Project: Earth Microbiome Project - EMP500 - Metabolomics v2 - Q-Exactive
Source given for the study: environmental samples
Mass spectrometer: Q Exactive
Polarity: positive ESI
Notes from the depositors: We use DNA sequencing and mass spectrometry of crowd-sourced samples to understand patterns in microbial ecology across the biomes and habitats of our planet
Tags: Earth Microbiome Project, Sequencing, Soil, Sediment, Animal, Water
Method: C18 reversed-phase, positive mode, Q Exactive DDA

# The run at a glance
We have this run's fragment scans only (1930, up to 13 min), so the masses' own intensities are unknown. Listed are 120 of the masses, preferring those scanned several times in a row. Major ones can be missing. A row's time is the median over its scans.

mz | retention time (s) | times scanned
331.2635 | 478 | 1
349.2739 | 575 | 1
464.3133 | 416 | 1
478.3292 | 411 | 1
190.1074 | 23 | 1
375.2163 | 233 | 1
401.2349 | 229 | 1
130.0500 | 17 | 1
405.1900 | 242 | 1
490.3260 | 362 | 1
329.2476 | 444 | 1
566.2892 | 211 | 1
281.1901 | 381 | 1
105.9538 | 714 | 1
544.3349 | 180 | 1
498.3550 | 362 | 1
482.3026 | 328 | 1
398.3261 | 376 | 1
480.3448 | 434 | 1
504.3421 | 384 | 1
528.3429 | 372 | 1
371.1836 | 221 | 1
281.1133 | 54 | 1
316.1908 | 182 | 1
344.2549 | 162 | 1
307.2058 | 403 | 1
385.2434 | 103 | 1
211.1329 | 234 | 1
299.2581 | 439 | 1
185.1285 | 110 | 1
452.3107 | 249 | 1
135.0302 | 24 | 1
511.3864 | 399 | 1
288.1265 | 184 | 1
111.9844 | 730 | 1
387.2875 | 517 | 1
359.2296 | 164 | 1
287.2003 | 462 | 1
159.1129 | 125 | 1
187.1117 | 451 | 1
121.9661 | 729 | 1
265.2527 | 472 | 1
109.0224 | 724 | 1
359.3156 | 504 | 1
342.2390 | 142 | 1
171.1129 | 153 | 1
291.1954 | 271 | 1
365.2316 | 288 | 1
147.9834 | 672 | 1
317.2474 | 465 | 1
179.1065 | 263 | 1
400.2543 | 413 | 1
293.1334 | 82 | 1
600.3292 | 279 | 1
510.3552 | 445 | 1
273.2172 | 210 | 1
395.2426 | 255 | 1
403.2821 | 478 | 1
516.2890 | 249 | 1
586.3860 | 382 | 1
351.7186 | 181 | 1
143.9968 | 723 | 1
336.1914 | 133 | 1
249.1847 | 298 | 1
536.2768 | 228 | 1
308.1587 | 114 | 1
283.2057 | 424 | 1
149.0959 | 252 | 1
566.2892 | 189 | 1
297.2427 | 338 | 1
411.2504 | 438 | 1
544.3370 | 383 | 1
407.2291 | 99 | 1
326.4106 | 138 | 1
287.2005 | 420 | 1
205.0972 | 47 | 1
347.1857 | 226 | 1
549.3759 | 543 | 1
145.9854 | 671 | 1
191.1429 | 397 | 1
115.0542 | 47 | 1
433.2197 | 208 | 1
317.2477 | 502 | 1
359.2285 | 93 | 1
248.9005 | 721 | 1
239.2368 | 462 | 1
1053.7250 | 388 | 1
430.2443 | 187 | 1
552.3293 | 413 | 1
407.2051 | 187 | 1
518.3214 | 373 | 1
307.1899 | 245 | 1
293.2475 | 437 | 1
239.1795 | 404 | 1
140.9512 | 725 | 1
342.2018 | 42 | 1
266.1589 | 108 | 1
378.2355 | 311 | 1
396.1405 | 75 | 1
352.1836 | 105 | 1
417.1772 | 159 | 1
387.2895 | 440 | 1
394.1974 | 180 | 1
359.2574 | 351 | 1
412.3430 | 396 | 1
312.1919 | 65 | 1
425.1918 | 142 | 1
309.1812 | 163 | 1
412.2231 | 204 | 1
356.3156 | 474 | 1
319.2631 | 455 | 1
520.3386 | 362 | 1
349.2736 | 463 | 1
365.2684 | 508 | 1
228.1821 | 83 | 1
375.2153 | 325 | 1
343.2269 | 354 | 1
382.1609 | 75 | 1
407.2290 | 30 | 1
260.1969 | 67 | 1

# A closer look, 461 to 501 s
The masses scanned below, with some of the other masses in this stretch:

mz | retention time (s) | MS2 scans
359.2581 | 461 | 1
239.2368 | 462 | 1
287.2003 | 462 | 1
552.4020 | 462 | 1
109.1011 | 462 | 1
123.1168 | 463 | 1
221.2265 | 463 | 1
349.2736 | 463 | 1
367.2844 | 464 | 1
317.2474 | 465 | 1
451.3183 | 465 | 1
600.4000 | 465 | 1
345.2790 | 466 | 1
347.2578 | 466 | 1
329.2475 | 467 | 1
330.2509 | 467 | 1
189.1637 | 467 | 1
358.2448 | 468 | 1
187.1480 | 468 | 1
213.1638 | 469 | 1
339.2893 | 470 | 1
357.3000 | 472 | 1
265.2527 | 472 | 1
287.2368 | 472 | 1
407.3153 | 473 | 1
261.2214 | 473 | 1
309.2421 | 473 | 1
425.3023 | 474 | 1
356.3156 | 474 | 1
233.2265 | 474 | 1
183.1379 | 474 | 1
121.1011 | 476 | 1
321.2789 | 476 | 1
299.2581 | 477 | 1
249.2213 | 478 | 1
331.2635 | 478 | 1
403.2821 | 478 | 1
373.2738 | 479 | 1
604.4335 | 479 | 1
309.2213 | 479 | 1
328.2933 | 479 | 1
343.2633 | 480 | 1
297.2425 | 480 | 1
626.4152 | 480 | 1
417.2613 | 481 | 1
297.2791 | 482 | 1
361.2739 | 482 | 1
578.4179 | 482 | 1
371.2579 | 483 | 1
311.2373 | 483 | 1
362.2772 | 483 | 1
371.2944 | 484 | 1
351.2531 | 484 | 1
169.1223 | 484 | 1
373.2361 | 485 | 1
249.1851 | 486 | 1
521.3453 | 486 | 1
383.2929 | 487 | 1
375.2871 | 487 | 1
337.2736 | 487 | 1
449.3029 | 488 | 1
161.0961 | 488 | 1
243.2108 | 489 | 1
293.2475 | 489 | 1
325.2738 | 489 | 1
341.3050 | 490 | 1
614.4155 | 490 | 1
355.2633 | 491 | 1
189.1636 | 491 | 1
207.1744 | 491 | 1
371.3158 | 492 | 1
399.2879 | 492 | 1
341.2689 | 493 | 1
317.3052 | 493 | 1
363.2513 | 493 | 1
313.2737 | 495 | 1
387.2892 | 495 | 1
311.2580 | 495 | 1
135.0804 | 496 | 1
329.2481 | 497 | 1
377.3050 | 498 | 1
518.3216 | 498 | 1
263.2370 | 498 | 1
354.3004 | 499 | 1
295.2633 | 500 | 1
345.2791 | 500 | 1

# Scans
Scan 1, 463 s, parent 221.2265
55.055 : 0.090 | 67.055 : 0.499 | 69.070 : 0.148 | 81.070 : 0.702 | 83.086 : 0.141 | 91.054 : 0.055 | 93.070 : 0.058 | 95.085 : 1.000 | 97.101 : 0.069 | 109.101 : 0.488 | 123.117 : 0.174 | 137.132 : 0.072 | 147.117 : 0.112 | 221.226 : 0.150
Ion formula C16H29+; adduct and structure open. Estimated probability 1.00.
Peak assignments: 221.226 C16H29+ (precursor); 137.132 C10H17+ (loss of C6H12); 123.117 C9H15+ (loss of C7H14); 109.101 C8H13+; 97.101 C7H13+; 95.085 C7H11+; 93.070 C7H9+; 83.086 C6H11+; 81.070 C6H9+; 69.070 C5H9+; 67.055 C5H7+; 55.055 C4H7+

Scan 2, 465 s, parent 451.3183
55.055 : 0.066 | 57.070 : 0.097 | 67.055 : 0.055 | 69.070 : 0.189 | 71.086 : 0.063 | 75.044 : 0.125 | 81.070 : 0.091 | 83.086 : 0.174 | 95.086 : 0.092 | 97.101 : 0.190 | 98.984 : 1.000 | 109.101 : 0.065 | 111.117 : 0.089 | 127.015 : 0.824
Ion formula C23H48O6P+; adduct and structure open. Estimated probability 0.94. Likely class: Glycerophospholipids.
Peak assignments: 127.015 C2H8O4P+; 111.117 C8H15+; 109.101 C8H13+; 98.984 H4O4P+; 97.101 C7H13+; 95.086 C7H11+; 83.086 C6H11+; 81.070 C6H9+; 75.044 C3H7O2+; 71.086 C5H11+; 69.070 C5H9+; 67.055 C5H7+; 57.070 C4H9+; 55.055 C4H7+

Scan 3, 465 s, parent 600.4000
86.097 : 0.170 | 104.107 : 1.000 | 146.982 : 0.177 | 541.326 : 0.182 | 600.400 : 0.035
Lipid LPC 22:1 (C30H60NO7P, [M+Na]+); chains and positions are not fixed. Estimated probability 0.94.
Peak assignments: 600.400 C30H60NNaO7P+ (precursor); 541.326 C27H51NaO7P+ (loss of C3H9N); 146.982 C2H5NaO4P+; 104.107 C5H14NO+; 86.097 C5H12N+

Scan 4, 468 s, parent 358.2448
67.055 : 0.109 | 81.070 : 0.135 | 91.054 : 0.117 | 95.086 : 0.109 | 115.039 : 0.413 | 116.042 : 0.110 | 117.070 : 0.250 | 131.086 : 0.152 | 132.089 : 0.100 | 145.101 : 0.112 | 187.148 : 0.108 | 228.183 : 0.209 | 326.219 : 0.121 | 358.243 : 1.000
Ion formula probably C23H33O3+. What was isolated is the M+1 isotope of that ion. Estimated probability 0.89.

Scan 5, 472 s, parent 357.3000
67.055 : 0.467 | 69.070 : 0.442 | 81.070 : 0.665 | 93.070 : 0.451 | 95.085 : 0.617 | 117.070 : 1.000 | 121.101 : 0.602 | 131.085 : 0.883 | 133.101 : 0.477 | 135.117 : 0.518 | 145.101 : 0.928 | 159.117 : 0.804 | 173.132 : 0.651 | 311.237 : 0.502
Lipid MG 18:1 (C21H40O4, [M+H]+); chains and positions are not fixed. Estimated probability 0.93.
Peak assignments: 173.132 C13H17+; 159.117 C12H15+; 145.101 C11H13+; 135.117 C10H15+; 133.101 C10H13+; 131.085 C10H11+; 121.101 C9H13+; 117.070 C9H9+; 95.085 C7H11+; 93.070 C7H9+; 81.070 C6H9+; 69.070 C5H9+; 67.055 C5H7+

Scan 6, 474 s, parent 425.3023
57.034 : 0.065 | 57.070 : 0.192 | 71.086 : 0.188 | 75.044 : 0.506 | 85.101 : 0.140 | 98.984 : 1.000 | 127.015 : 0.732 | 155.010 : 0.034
Likely formula C21H45O6P ([M+H]+, ion C21H46O6P+). Estimated probability 0.99. Likely class: Glycerophospholipids.
Candidates for C21H45O6P [M+H]+, with the chance of each: CCCCCCCCCCCCCCCCOCC(O)COP(=O)(O)OCC (in silico) (0.16); something else (0.84)
Peak assignments: 127.015 C2H8O4P+; 98.984 H4O4P+; 85.101 C6H13+; 75.044 C3H7O2+; 71.086 C5H11+; 57.070 C4H9+; 57.034 C3H5O+

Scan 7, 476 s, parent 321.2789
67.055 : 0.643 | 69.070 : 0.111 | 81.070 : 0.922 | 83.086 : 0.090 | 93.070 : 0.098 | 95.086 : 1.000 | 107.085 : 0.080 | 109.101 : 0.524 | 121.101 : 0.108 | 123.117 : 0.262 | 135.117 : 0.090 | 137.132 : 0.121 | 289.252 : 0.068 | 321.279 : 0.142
Comes out with scan 5, and together they fit one molecule, C21H40O4, as [M+H]+ there and [M+H-2H2O]+ here. The ion is then C21H37O2+.
Peak assignments: 321.279 C21H37O2+ (precursor); 137.132 C10H17+; 135.117 C10H15+; 123.117 C9H15+; 121.101 C9H13+; 109.101 C8H13+; 107.085 C8H11+; 95.086 C7H11+; 93.070 C7H9+; 83.086 C6H11+; 81.070 C6H9+; 69.070 C5H9+; 67.055 C5H7+

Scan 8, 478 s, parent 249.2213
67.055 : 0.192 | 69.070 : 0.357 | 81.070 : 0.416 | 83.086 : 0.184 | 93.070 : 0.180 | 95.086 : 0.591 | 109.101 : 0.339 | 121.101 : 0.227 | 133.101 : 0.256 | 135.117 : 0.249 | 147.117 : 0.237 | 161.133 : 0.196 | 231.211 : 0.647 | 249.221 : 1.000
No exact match. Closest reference: FA 18:2 ([M+H-H2O]+ 263.2369), shifted by -14.0157 (-CH2). That gives C17H29O+.
Peak assignments: 249.221 C17H29O+ (precursor); 231.211 C17H27+ (loss of H2O); 161.133 C12H17+ (loss of C5H12O); 147.117 C11H15+; 135.117 C10H15+; 133.101 C10H13+; 121.101 C9H13+; 109.101 C8H13+; 95.086 C7H11+; 93.070 C7H9+; 83.086 C6H11+; 81.070 C6H9+; 69.070 C5H9+; 67.055 C5H7+

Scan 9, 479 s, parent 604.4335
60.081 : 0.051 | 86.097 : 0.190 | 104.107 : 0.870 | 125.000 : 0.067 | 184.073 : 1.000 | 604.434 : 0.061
LPC 24:2, C32H62NO7P, [M+H]+; lysophosphatidylcholine by its class-specific fragments.
Peak assignments: 604.434 C32H63NO7P+ (precursor); 184.073 C5H15NO4P+; 125.000 C2H6O4P+; 104.107 C5H14NO+; 86.097 C5H12N+; 60.081 C3H10N+

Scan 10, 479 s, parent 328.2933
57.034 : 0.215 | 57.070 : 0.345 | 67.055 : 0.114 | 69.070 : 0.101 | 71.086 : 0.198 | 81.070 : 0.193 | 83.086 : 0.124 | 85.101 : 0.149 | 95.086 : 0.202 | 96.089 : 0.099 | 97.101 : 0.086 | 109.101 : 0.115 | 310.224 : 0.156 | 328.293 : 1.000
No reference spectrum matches. No formula scored well. Low-mass fragments fit 109.101 C8H13+, 97.101 C7H13+, 95.086 C7H11+, 85.101 C6H13+, 83.086 C6H11+, 81.070 C6H9+, 71.086 C5H11+, 69.070 C5H9+, 67.055 C5H7+, 57.070 C4H9+, 57.034 C3H5O+.

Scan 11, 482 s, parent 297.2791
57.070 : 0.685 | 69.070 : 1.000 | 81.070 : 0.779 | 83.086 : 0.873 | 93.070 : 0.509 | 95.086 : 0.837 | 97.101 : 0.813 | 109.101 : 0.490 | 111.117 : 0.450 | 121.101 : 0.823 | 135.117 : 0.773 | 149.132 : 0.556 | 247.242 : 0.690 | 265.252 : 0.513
A weak lead: FA 18:1 methyl ester, C19H36O2, [M+H]+. Estimated probability 0.65.
Peak assignments: 265.252 C18H33O+ (loss of CH4O); 247.242 C18H31+; 149.132 C11H17+; 135.117 C10H15+; 121.101 C9H13+; 111.117 C8H15+; 109.101 C8H13+; 97.101 C7H13+; 95.086 C7H11+; 93.070 C7H9+; 83.086 C6H11+; 81.070 C6H9+; 69.070 C5H9+; 57.070 C4H9+

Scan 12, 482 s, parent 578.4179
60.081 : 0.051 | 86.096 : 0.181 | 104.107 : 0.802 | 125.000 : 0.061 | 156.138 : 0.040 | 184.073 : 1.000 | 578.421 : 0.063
Fragments are those of a lysophosphatidylcholine. Mass fits LPC 22:1, C30H60NO7P, as [M+H]+. The chain is known only by its carbons and double bonds.
Peak assignments: 578.421 C30H61NO7P+ (precursor); 184.073 C5H15NO4P+; 125.000 C2H6O4P+; 104.107 C5H14NO+; 86.096 C5H12N+; 60.081 C3H10N+

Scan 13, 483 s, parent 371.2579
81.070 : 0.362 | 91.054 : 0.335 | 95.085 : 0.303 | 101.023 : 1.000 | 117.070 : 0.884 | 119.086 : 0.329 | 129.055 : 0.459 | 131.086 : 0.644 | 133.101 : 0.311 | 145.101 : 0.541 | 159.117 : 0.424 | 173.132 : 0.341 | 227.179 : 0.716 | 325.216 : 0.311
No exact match. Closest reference: FA 20:5;O ([M+H-H2O]+ 301.2162), shifted by +70.0419 (+C4H6O). Ion formula C24H35O3+. The scaffold is a hypothesis.
Peak assignments: 325.216 C22H29O2+ (loss of C2H6O); 173.132 C13H17+; 159.117 C12H15+; 145.101 C11H13+; 133.101 C10H13+; 131.086 C10H11+; 119.086 C9H11+; 117.070 C9H9+; 95.085 C7H11+; 91.054 C7H7+; 81.070 C6H9+

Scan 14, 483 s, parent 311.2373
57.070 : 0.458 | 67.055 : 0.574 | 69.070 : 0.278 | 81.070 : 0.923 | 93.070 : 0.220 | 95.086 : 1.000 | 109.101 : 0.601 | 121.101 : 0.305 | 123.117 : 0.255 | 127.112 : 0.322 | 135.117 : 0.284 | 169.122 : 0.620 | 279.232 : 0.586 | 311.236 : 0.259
Ion formula C22H31O+; adduct and structure open. A better scan would help confirm this. Estimated probability 0.93.
Peak assignments: 311.236 C22H31O+ (precursor); 135.117 C10H15+; 127.112 C8H15O+; 123.117 C9H15+; 121.101 C9H13+; 109.101 C8H13+; 95.086 C7H11+; 93.070 C7H9+; 81.070 C6H9+; 69.070 C5H9+; 67.055 C5H7+; 57.070 C4H9+

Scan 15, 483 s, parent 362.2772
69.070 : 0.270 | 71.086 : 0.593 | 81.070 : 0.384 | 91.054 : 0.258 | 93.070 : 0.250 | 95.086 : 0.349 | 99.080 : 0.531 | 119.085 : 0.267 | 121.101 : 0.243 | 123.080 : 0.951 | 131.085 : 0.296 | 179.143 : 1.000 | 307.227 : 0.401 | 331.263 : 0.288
Ion formula probably C23H37O3+. What was isolated is the M+1 isotope of that ion. Estimated probability 0.70.

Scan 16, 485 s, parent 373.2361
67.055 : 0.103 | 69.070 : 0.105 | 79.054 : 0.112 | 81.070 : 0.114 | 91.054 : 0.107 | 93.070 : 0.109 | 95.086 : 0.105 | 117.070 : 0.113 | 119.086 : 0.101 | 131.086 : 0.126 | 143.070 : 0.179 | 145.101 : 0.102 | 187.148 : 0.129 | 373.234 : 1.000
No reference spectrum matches. Tentative formulas, best first: C23H33O4+ 0.68. Assuming C23H33O4+: fragments: 187.148 C14H19+, 145.101 C11H13+, 143.070 C7H11O3+, 131.086 C10H11+, 119.086 C9H11+, 117.070 C9H9+, 95.086 C7H11+, 93.070 C7H9+, 91.054 C7H7+, 81.070 C6H9+, 79.054 C6H7+, 69.070 C5H9+, 67.055 C5H7+.

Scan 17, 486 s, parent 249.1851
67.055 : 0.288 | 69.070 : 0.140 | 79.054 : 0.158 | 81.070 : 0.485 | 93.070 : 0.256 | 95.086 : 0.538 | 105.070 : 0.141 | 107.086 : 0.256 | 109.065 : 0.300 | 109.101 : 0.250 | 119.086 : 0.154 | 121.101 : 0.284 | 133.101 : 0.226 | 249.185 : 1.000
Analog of b-Caryophyllene oxide (C=C1CCC2OC2(C)CCC2C1CC2(C)C); mass difference +27.9949, +CO. Ion C16H25O2+, neutral C16H24O2. Treat the relationship as a lead only.
Peak assignments: 249.185 C16H25O2+ (precursor); 133.101 C10H13+; 121.101 C9H13+; 119.086 C9H11+; 109.101 C8H13+; 109.065 C7H9O+; 107.086 C8H11+; 105.070 C8H9+; 95.086 C7H11+; 93.070 C7H9+; 81.070 C6H9+; 79.054 C6H7+; 69.070 C5H9+; 67.055 C5H7+

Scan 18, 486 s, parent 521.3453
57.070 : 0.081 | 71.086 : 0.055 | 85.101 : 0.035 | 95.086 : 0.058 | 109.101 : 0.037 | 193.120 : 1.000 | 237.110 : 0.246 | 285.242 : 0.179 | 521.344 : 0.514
Ion formula probably C28H50NaO7+. Another ion of the same compound would help confirm this. Estimated probability 0.63.
Peak assignments: 521.344 C28H50NaO7+ (precursor); 285.242 C17H33O3+; 237.110 C11H18NaO4+; 193.120 C10H18NaO2+; 95.086 C7H11+; 71.086 C5H11+; 57.070 C4H9+

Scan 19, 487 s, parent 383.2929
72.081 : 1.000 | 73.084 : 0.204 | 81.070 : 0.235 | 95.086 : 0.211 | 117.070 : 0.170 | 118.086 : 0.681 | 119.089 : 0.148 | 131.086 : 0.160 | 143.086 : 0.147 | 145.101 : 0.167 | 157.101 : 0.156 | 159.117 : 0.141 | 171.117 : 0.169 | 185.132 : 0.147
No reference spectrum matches. No formula scored well. Low-mass fragments fit 171.117 C13H15+, 159.117 C12H15+, 157.101 C12H13+, 145.101 C11H13+, 143.086 C11H11+, 131.086 C10H11+, 118.086 C5H12NO2+, 117.070 C9H9+, 95.086 C7H11+, 81.070 C6H9+, 72.081 C4H10N+.

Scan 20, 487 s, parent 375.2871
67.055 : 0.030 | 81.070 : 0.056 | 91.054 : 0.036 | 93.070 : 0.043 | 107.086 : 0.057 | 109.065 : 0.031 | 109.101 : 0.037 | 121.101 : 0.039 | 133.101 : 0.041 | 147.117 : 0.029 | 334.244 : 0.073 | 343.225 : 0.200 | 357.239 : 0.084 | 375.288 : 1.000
Ion formula C22H40NaO3+; adduct and structure open. Another ion of the same compound would help confirm this. Estimated probability 0.96.
Peak assignments: 375.288 C22H40NaO3+ (precursor); 147.117 C11H15+; 133.101 C10H13+; 121.101 C9H13+; 109.101 C8H13+; 109.065 C7H9O+; 107.086 C8H11+; 93.070 C7H9+; 91.054 C7H7+; 81.070 C6H9+; 67.055 C5H7+

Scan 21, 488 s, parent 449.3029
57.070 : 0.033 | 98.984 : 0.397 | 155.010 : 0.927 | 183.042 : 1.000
A weak lead: LPA O-20:2, C23H45O6P, [M+H]+. A better scan would help confirm this. Estimated probability 0.61.
Peak assignments: 183.042 C5H12O5P+; 155.010 C3H8O5P+; 98.984 H4O4P+

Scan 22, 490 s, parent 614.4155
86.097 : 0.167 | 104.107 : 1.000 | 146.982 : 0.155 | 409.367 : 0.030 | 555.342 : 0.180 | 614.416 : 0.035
A weak lead: LPC 23:1, C31H62NO7P, [M+Na]+. Estimated probability 0.52.
Peak assignments: 614.416 C31H62NNaO7P+ (precursor); 555.342 C28H53NaO7P+ (loss of C3H9N); 146.982 C2H5NaO4P+; 104.107 C5H14NO+; 86.097 C5H12N+

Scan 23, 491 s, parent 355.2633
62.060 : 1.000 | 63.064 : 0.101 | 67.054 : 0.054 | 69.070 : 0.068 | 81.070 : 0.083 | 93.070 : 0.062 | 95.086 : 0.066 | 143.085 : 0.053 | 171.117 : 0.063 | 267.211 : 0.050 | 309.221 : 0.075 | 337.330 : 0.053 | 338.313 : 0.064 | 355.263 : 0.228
Ion formula C24H35O2+; adduct and structure open. A better scan would help confirm this. Much of the strong signal is not assigned to this ion.

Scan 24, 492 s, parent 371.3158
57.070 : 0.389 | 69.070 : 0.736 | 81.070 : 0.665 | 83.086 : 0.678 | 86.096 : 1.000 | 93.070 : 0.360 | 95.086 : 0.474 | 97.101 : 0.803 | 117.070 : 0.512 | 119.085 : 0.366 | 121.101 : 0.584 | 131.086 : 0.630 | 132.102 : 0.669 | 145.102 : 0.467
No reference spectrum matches. No formula scored well. Low-mass fragments fit 145.102 C11H13+, 132.102 C6H14NO2+, 131.086 C10H11+, 121.101 C9H13+, 119.085 C9H11+, 117.070 C9H9+, 97.101 C7H13+, 95.086 C7H11+, 93.070 C7H9+, 86.096 C5H12N+, 83.086 C6H11+, 81.070 C6H9+, 69.070 C5H9+, 57.070 C4H9+.

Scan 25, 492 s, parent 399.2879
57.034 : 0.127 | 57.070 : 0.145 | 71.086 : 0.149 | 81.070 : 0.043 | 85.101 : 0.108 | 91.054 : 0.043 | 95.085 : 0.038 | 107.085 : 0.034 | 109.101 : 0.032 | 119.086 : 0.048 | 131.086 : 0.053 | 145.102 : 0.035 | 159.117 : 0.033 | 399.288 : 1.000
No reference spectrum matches. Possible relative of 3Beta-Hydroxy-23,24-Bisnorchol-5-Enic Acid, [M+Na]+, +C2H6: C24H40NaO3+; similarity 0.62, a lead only. Tentative formulas, best first: C24H40NaO3+ 0.32. Low-mass fragments fit 159.117 C12H15+, 131.086 C10H11+, 119.086 C9H11+, 109.101 C8H13+, 107.085 C8H11+, 95.085 C7H11+, 91.054 C7H7+, 85.101 C6H13+, 81.070 C6H9+, 71.086 C5H11+, 57.070 C4H9+, 57.034 C3H5O+.

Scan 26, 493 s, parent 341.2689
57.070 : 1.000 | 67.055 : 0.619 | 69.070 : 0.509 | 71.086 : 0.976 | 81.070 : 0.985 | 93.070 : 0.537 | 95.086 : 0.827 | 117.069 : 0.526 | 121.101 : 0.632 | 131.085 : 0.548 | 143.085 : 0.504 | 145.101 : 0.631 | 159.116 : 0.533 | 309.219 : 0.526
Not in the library, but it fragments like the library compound (CC1CCC2(CO)C(C(=O)O)=CCCC2C1(C)CCC(CO)CCO) offset by -13.9793 = +H2 -O. Formula C20H36O4, [M+H]+. The formula is firmer than the structure.
Peak assignments: 159.116 C12H15+; 145.101 C11H13+; 143.085 C11H11+; 131.085 C10H11+; 121.101 C9H13+; 117.069 C9H9+; 95.086 C7H11+; 93.070 C7H9+; 81.070 C6H9+; 71.086 C5H11+; 69.070 C5H9+; 67.055 C5H7+; 57.070 C4H9+

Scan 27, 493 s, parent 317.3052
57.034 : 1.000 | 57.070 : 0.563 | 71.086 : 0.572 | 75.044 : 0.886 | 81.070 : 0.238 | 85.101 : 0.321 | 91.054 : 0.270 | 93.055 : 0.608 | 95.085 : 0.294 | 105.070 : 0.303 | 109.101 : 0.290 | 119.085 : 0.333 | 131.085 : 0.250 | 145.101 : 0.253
Probably MG O-16:0, C19H40O3, as [M+H]+. A better scan would help confirm this. Estimated probability 0.76.
Peak assignments: 109.101 C8H13+; 95.085 C7H11+; 93.055 C3H9O3+; 85.101 C6H13+; 81.070 C6H9+; 75.044 C3H7O2+; 71.086 C5H11+; 57.070 C4H9+; 57.034 C3H5O+

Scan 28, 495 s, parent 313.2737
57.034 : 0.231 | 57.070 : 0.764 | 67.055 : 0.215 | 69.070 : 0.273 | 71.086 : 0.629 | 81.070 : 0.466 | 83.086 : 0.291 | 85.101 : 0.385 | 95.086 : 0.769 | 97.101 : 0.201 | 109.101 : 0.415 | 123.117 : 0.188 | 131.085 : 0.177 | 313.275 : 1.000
Ion formula C19H37O3+; adduct and structure open. Estimated probability 1.00.
Peak assignments: 313.275 C19H37O3+ (precursor); 131.085 C10H11+; 123.117 C9H15+; 109.101 C8H13+; 97.101 C7H13+; 95.086 C7H11+; 85.101 C6H13+; 83.086 C6H11+; 81.070 C6H9+; 71.086 C5H11+; 69.070 C5H9+; 67.055 C5H7+; 57.070 C4H9+; 57.034 C3H5O+

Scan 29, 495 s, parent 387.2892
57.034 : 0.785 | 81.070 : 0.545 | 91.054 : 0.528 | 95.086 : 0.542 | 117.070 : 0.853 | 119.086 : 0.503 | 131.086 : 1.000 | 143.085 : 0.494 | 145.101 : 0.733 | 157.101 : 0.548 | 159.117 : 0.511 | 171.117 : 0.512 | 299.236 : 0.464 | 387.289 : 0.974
Ion formula C25H39O3+; adduct and structure open. Estimated probability 0.99.
Peak assignments: 387.289 C25H39O3+ (precursor); 299.236 C21H31O+ (loss of C4H8O2); 171.117 C13H15+; 159.117 C12H15+; 157.101 C12H13+; 145.101 C11H13+; 143.085 C11H11+; 131.086 C10H11+; 119.086 C9H11+; 117.070 C9H9+; 95.086 C7H11+; 91.054 C7H7+; 81.070 C6H9+; 57.034 C3H5O+

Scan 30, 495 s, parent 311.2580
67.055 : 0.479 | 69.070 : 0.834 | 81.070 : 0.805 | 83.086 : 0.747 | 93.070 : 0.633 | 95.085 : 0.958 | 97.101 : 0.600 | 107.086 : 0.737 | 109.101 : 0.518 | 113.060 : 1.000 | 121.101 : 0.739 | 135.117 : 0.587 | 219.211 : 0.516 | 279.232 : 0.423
Ion formula C19H35O3+; adduct and structure open. Estimated probability 0.99.
Peak assignments: 279.232 C18H31O2+ (loss of CH4O); 219.211 C16H27+ (loss of C3H8O3); 135.117 C10H15+; 121.101 C9H13+; 113.060 C6H9O2+; 109.101 C8H13+; 107.086 C8H11+; 97.101 C7H13+; 95.085 C7H11+; 93.070 C7H9+; 83.086 C6H11+; 81.070 C6H9+; 69.070 C5H9+; 67.055 C5H7+

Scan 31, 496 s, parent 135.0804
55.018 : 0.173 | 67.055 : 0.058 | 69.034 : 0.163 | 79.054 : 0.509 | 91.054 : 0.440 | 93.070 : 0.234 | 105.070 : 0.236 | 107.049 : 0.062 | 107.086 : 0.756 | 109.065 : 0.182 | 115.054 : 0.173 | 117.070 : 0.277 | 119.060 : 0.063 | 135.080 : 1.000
Ion formula C9H11O+; adduct and structure open. Estimated probability 1.00.
Peak assignments: 135.080 C9H11O+ (precursor); 117.070 C9H9+ (loss of H2O); 109.065 C7H9O+ (loss of C2H2); 107.086 C8H11+ (loss of CO); 107.049 C7H7O+ (loss of C2H4); 105.070 C8H9+ (loss of CH2O); 93.070 C7H9+ (loss of C2H2O); 91.054 C7H7+ (loss of C2H4O); 79.054 C6H7+ (loss of C3H4O); 69.034 C4H5O+ (loss of C5H6); 67.055 C5H7+ (loss of C4H4O); 55.018 C3H3O+ (loss of C6H8)

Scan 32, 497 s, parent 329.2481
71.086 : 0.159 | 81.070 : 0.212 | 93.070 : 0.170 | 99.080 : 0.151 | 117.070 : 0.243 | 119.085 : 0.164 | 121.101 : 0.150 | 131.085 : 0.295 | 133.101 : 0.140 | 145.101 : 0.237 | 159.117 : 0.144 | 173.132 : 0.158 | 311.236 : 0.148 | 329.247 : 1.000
Probably FA 22:5;O, C22H34O3, as [M+H-H2O]+. Estimated probability 0.82.
Peak assignments: 329.247 C22H33O2+ (precursor); 311.236 C22H31O+ (loss of H2O); 173.132 C13H17+; 159.117 C12H15+; 145.101 C11H13+; 133.101 C10H13+; 131.085 C10H11+; 121.101 C9H13+; 119.085 C9H11+; 117.070 C9H9+; 99.080 C6H11O+; 93.070 C7H9+; 81.070 C6H9+; 71.086 C5H11+

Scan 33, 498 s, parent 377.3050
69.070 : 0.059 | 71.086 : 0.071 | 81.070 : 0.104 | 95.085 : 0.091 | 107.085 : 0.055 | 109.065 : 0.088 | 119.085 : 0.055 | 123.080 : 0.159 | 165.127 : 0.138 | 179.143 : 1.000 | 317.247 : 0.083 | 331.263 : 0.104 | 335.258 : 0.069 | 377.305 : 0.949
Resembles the [M+H-H2O]+ spectrum of FA 18:3;O2 (m/z 293.2111); the precursor differs by +C6H12. That gives C24H41O3+. The scaffold is a hypothesis.
Peak assignments: 377.305 C24H41O3+ (precursor); 179.143 C12H19O+; 165.127 C11H17O+; 123.080 C8H11O+; 119.085 C9H11+; 109.065 C7H9O+; 107.085 C8H11+; 95.085 C7H11+; 81.070 C6H9+; 71.086 C5H11+; 69.070 C5H9+

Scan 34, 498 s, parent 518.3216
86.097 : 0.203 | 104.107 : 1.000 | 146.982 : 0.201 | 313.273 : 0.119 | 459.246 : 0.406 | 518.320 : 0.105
C24H50NO7P, seen as [M+Na]+: LPC 16:0.
Peak assignments: 518.320 C24H50NNaO7P+ (precursor); 313.273 C19H37O3+; 146.982 C2H5NaO4P+; 104.107 C5H14NO+; 86.097 C5H12N+

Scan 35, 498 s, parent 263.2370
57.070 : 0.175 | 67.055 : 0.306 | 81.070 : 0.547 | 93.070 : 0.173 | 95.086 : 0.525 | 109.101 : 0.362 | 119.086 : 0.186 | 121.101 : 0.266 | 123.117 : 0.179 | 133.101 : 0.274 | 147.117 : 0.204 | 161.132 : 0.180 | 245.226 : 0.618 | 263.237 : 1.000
Ion formula C18H31O+; adduct and structure open. Estimated probability 1.00.
Peak assignments: 263.237 C18H31O+ (precursor); 245.226 C18H29+ (loss of H2O); 161.132 C12H17+; 147.117 C11H15+; 133.101 C10H13+; 123.117 C9H15+; 121.101 C9H13+; 119.086 C9H11+; 109.101 C8H13+; 95.086 C7H11+; 93.070 C7H9+; 81.070 C6H9+; 67.055 C5H7+; 57.070 C4H9+

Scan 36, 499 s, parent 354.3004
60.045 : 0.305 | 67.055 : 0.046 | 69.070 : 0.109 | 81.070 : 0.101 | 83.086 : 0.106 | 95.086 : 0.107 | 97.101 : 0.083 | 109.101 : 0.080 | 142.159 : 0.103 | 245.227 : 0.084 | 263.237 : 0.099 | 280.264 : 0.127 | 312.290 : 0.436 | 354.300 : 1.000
Ion formula C21H40NO3+; adduct and structure open. Estimated probability 1.00.
Peak assignments: 354.300 C21H40NO3+ (precursor); 312.290 C19H38NO2+ (loss of C2H2O); 280.264 C18H34NO+ (loss of C3H6O2); 263.237 C18H31O+ (loss of C3H9NO2); 245.227 C18H29+; 142.159 C9H20N+; 109.101 C8H13+; 97.101 C7H13+; 95.086 C7H11+; 83.086 C6H11+; 81.070 C6H9+; 69.070 C5H9+; 67.055 C5H7+; 60.045 C2H6NO+

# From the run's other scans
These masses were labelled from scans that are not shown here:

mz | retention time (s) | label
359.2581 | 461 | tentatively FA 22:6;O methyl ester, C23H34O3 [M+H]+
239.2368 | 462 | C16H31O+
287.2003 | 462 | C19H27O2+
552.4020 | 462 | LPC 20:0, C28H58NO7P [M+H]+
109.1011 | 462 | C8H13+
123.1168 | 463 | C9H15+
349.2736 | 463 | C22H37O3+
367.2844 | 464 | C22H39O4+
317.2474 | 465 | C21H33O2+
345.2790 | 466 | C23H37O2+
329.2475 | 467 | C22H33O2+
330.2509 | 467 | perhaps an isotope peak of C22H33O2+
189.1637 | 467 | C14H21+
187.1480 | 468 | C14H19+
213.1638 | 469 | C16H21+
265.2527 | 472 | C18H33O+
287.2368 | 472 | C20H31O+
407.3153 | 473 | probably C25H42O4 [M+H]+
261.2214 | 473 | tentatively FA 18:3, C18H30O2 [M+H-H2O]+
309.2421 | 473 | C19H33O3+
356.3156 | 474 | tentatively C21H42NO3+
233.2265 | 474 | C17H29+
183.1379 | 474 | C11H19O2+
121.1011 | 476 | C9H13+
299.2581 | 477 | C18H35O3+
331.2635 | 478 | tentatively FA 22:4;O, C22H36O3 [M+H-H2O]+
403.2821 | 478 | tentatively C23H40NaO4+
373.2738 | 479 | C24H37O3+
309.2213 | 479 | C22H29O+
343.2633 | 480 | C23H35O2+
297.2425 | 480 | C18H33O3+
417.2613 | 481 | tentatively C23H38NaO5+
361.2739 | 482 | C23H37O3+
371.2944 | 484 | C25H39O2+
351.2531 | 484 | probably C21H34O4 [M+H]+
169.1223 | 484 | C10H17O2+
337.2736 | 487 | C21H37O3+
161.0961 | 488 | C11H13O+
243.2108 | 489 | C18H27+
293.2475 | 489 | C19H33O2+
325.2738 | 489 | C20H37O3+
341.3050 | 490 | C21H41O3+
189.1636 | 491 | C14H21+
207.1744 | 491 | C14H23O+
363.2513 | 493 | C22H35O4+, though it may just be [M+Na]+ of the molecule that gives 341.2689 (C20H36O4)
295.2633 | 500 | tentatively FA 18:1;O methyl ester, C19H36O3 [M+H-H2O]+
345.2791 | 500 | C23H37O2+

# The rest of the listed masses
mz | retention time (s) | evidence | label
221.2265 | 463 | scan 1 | C16H29+
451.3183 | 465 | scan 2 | C23H48O6P+
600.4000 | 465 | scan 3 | LPC 22:1, C30H60NO7P [M+Na]+
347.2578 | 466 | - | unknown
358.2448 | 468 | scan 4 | perhaps an isotope peak of C23H33O3+
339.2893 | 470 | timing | probably [M+H-H2O]+ of the molecule that gives 357.3000 (MG 18:1)
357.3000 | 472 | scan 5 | MG 18:1, C21H40O4 [M+H]+
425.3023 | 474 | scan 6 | probably C21H45O6P [M+H]+
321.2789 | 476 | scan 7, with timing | probably [M+H-2H2O]+ of the molecule that gives 357.3000 (MG 18:1)
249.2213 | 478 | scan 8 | C17H29O+
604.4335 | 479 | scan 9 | LPC 24:2, C32H62NO7P [M+H]+
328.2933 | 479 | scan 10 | unknown
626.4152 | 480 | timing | probably [M+Na]+ of the molecule that gives 604.4335 (LPC 24:2)
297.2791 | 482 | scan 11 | tentatively FA 18:1 methyl ester, C19H36O2 [M+H]+
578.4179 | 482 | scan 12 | LPC 22:1, C30H60NO7P [M+H]+
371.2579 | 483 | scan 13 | C24H35O3+
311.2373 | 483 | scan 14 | probably C22H31O+
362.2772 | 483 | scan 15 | perhaps an isotope peak of C23H37O3+
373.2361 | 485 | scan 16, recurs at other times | unknown (perhaps background, or a peak's tail)
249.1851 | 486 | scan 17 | C16H25O2+
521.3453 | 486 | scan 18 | tentatively C28H50NaO7+
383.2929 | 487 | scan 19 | unknown
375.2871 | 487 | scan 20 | probably C22H40NaO3+
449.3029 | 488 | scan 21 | tentatively LPA O-20:2, C23H45O6P [M+H]+
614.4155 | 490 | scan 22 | tentatively LPC 23:1, C31H62NO7P [M+Na]+
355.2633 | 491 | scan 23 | probably C24H35O2+ (the spectrum may be mixed)
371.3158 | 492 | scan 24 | unknown
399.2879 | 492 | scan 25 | unknown
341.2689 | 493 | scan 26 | probably C20H36O4 [M+H]+
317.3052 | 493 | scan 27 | likely MG O-16:0, C19H40O3 [M+H]+
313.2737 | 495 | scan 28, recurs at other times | C19H37O3+ (perhaps background, or a peak's tail)
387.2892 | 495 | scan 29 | C25H39O3+
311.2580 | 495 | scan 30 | C19H35O3+
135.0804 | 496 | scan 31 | C9H11O+
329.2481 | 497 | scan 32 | likely FA 22:5;O, C22H34O3 [M+H-H2O]+
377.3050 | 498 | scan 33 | C24H41O3+
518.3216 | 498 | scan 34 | putatively LPC 16:0, C24H50NO7P [M+Na]+
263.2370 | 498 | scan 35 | C18H31O+
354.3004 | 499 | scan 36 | C21H40NO3+

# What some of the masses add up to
- At 472 s, 3 masses probably come from one molecule, MG 18:1 (C21H40O4): 357.3000 [M+H]+, 339.2893 [M+H-H2O]+ and 321.2789 [M+H-2H2O]+.
- At 479 s, 2 masses probably come from one molecule, LPC 24:2 (C32H62NO7P): 604.4335 [M+H]+ and 626.4152 [M+Na]+.